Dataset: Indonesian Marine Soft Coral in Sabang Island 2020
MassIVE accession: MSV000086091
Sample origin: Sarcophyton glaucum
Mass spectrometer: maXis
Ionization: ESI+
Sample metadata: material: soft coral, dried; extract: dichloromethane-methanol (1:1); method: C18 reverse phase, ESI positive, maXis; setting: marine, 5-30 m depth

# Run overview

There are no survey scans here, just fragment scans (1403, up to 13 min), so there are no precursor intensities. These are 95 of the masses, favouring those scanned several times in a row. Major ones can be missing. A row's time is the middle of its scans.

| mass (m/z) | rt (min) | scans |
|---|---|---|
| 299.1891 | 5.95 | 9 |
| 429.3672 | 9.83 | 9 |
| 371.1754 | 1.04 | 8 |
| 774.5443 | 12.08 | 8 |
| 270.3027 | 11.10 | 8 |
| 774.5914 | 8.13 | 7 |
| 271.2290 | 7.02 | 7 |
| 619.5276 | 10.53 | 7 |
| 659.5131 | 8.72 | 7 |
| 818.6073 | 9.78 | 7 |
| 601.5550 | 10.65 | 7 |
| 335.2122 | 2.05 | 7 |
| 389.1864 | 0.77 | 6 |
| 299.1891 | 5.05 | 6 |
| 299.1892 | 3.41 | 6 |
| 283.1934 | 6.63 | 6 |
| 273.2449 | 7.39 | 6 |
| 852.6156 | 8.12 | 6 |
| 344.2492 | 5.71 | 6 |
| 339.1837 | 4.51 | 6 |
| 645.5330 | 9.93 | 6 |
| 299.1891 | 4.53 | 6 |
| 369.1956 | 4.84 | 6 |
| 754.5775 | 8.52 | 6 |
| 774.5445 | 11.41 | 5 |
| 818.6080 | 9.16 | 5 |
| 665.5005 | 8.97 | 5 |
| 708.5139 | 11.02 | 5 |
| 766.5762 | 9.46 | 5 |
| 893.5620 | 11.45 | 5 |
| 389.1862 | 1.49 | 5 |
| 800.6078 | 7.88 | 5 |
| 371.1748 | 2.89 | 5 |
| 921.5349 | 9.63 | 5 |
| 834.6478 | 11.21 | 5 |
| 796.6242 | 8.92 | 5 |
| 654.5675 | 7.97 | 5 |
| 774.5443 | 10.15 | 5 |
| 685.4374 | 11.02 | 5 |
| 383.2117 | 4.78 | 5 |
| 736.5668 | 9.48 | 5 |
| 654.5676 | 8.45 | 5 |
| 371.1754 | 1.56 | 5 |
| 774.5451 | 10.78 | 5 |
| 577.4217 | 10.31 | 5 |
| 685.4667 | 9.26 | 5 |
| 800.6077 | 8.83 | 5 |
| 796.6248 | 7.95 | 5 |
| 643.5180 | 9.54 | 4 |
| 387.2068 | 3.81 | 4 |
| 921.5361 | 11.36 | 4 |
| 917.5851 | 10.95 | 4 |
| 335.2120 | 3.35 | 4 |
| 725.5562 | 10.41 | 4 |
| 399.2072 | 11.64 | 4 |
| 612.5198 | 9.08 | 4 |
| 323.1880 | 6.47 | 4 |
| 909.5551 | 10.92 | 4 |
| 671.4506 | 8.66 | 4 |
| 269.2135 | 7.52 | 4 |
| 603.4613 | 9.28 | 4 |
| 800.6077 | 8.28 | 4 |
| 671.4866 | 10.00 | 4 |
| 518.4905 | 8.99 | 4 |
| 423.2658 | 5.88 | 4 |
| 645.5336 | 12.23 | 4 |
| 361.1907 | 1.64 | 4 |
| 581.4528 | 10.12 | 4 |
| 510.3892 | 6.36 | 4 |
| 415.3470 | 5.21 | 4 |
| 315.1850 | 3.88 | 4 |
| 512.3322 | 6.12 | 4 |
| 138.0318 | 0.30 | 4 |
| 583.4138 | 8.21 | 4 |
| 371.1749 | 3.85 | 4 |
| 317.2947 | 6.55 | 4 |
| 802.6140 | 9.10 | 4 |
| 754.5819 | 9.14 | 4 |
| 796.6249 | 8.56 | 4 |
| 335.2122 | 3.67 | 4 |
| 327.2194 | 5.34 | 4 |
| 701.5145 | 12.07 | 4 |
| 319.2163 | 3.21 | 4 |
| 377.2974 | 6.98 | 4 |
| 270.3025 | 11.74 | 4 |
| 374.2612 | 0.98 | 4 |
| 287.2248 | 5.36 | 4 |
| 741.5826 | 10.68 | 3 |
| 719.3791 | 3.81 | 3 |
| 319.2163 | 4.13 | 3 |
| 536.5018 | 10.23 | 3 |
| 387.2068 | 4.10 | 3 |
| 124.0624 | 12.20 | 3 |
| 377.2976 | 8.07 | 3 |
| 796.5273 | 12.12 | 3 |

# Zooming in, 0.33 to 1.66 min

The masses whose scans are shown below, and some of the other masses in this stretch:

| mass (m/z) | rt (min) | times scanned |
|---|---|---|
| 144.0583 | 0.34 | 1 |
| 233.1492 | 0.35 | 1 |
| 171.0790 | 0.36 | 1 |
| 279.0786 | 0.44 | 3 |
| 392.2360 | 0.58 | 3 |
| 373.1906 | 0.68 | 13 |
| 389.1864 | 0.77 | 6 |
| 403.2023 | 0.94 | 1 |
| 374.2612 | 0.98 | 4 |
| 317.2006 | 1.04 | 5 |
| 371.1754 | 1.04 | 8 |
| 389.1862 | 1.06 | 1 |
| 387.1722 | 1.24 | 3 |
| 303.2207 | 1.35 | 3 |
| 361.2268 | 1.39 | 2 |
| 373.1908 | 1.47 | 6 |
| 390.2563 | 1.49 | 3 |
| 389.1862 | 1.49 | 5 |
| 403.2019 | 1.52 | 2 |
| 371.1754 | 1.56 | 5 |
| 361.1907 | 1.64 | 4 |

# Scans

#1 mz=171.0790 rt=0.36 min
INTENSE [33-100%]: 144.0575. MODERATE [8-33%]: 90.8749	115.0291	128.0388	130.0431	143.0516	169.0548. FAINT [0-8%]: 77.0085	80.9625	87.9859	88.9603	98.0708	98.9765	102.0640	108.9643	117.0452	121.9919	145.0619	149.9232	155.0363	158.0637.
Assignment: Low-mass fragments fit 117.0452 C7H5N2+. No confident formula. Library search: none.

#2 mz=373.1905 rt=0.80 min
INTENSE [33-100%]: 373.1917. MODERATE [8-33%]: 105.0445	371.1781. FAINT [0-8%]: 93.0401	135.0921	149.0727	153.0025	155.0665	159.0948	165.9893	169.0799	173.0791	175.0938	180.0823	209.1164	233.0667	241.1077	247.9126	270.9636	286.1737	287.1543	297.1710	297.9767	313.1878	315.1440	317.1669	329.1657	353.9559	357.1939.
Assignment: Low-mass fragments fit 135.0921 C8H11N2+, 105.0445 C6H5N2+. No confident formula. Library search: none.

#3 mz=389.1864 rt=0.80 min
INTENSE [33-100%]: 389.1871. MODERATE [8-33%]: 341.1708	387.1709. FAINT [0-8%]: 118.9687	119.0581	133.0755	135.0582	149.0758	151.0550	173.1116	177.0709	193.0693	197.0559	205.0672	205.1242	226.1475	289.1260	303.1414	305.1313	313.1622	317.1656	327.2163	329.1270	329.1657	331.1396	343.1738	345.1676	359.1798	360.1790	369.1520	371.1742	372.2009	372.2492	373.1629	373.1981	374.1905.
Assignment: Best ion formula, uncertain: C24H25N2O3+. This scan alone may not settle the call.

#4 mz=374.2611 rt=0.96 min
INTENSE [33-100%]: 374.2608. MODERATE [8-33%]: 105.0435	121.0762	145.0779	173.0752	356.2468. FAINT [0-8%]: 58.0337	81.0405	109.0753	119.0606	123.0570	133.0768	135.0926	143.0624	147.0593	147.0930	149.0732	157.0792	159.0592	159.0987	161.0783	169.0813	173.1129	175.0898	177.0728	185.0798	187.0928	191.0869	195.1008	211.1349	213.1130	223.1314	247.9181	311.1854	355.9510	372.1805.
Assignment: Low-mass fragments fit 121.0762 C7H9N2+, 119.0606 C7H7N2+. No confident formula. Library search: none.

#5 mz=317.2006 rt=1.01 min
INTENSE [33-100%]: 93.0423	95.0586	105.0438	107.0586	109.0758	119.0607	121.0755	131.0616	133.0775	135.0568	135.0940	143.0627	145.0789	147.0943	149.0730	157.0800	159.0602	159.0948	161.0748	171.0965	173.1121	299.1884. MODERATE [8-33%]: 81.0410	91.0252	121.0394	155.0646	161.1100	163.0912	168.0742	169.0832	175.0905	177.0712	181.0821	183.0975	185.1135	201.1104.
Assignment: Losses from the precursor: H2O to 299.1884. Low-mass fragments fit 121.0755 C7H9N2+, 119.0607 C7H7N2+, 109.0758 C6H9N2+. No confident formula. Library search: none.

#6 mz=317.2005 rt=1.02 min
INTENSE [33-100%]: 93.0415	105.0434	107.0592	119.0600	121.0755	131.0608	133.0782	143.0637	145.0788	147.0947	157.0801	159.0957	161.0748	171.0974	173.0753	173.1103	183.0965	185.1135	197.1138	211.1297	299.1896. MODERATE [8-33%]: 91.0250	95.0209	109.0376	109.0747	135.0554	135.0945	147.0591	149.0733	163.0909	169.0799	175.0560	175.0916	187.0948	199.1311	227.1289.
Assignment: Losses from the precursor: H2O to 299.1896. Low-mass fragments fit 131.0608 C8H7N2+, 121.0755 C7H9N2+, 119.0600 C7H7N2+. No confident formula. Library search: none.

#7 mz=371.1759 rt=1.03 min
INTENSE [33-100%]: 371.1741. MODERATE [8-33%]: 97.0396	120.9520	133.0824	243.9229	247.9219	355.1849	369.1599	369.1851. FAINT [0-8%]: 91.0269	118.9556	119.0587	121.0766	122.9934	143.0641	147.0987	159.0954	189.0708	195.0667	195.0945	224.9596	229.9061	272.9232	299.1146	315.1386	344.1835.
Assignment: Best ion formula, uncertain: C24H23N2O2+. This ion alone may not settle the call.

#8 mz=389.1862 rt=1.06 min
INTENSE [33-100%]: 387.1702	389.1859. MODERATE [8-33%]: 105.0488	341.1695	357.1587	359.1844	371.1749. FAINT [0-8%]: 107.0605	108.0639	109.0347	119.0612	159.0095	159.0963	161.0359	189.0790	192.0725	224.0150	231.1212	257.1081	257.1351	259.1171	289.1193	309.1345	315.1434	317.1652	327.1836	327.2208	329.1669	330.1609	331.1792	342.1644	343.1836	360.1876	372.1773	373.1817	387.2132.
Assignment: Best ion formula, uncertain: C24H25N2O3+. This scan alone may not settle the call.

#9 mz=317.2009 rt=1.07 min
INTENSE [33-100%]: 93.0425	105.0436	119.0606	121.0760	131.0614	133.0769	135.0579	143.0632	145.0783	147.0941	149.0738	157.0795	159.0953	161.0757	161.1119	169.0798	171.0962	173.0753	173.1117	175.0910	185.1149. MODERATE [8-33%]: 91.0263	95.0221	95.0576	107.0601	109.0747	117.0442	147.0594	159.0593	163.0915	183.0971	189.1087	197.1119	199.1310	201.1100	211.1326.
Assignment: Low-mass fragments fit 121.0760 C7H9N2+, 119.0606 C7H7N2+, 117.0442 C7H5N2+, 107.0601 C6H7N2+. No confident formula. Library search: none.

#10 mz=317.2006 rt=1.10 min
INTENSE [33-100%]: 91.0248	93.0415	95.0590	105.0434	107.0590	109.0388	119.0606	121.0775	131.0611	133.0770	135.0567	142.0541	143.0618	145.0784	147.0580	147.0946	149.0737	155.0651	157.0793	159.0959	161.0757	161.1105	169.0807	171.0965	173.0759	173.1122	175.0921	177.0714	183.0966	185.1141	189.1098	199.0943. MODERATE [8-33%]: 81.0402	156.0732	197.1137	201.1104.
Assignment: Low-mass fragments fit 119.0606 C7H7N2+. No confident formula. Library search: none.

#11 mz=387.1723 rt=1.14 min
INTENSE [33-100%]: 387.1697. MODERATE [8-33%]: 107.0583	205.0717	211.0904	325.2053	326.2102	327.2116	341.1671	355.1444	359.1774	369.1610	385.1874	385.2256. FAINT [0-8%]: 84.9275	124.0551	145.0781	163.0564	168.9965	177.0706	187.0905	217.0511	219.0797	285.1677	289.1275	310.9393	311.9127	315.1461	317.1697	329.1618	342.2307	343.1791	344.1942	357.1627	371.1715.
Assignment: Best ion formula, uncertain: C21H24FN2O4+.

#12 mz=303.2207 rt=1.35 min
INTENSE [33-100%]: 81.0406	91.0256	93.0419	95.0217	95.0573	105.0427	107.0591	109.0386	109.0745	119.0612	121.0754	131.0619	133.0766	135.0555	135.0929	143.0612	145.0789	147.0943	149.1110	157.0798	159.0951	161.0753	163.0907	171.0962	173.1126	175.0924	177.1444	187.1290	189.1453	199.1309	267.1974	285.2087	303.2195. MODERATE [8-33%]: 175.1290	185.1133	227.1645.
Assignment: Losses from the precursor: H2O to 285.2087. No confident formula. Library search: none.

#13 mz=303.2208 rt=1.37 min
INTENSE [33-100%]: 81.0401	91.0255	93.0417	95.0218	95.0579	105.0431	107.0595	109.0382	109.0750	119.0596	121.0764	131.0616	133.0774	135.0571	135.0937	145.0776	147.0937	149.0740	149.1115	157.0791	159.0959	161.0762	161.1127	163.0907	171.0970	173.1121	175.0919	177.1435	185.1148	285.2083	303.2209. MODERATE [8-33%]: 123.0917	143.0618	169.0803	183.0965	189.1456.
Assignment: No confident formula. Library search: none.

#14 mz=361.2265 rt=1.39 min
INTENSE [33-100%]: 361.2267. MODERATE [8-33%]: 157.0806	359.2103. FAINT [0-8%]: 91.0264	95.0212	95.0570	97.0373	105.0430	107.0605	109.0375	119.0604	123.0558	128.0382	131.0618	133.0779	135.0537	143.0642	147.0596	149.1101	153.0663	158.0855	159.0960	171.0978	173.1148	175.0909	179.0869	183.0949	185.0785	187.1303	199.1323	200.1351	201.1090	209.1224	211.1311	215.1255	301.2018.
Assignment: Low-mass fragments fit 153.0663 C7H9N2O2+, 123.0558 C6H7N2O+, 119.0604 C7H7N2+, 107.0605 C6H7N2+. No confident formula. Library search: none.

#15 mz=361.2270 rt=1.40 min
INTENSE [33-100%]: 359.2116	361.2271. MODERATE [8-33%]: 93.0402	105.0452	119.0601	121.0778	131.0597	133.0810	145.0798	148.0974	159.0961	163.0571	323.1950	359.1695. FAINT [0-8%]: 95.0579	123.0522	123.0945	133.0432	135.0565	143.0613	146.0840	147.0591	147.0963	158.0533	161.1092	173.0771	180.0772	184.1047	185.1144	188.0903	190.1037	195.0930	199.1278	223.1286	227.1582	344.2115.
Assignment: Low-mass fragments fit 119.0601 C7H7N2+, 105.0452 C6H5N2+. No confident formula. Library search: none.

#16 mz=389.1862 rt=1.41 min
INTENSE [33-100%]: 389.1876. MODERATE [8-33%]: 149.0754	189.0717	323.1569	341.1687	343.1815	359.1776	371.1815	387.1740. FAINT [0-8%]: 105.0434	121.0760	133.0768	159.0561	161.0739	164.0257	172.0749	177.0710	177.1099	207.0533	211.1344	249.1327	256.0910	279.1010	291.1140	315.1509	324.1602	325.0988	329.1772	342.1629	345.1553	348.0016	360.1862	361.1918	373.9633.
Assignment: Losses from the precursor: CO to 361.1918. Low-mass fragments fit 121.0760 C7H9N2+. No confident formula. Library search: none.

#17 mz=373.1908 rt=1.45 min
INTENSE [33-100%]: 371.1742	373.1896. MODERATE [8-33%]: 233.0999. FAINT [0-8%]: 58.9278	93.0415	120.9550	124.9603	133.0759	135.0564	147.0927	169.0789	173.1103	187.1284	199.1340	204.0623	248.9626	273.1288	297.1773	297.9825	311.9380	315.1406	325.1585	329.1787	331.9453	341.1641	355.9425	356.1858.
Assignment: Losses from the precursor: CH4O to 341.1641. No confident formula. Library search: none.

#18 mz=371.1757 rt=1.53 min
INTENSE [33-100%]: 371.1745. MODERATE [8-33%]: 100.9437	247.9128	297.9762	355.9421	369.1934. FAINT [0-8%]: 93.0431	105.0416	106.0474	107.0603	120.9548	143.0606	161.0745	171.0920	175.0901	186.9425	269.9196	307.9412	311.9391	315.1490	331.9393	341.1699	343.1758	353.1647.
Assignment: Losses from the precursor: H2O to 353.1647. Low-mass fragments fit 171.0920 C11H11N2+, 143.0606 C9H7N2+, 107.0603 C6H7N2+. No confident formula. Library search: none.

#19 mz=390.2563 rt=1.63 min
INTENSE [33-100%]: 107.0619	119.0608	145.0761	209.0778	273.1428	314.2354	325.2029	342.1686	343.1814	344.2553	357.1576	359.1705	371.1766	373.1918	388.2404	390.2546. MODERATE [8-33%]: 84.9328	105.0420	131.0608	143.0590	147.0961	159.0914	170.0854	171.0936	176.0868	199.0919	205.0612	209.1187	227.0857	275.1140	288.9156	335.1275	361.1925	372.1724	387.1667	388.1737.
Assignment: Low-mass fragments fit 159.0914 C10H11N2+, 131.0608 C8H7N2+, 119.0608 C7H7N2+. Possible markers: 159.0914 (tryptophan immonium). No confident formula. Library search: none.

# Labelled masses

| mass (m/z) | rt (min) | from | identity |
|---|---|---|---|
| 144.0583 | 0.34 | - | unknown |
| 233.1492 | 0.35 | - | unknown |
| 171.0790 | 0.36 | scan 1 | unknown |
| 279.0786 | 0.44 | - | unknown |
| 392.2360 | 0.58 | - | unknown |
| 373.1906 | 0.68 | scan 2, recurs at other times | unknown (perhaps background, or a peak's tail) |
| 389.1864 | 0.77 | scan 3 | tentatively C24H25N2O3+ |
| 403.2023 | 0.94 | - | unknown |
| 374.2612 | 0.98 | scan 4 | unknown |
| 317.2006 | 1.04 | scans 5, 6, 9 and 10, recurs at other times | unknown (perhaps background, or a peak's tail) |
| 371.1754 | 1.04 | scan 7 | tentatively C24H23N2O2+ |
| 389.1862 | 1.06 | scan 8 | tentatively C24H25N2O3+ |
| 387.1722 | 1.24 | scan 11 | tentatively C21H24FN2O4+ |
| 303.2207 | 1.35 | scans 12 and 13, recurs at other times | unknown (perhaps background, or a peak's tail) |
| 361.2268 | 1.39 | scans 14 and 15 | unknown |
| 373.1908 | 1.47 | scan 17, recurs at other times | unknown (perhaps background, or a peak's tail) |
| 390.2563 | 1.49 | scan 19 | unknown |
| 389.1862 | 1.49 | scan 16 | unknown |
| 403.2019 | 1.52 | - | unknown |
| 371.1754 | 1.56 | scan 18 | unknown |
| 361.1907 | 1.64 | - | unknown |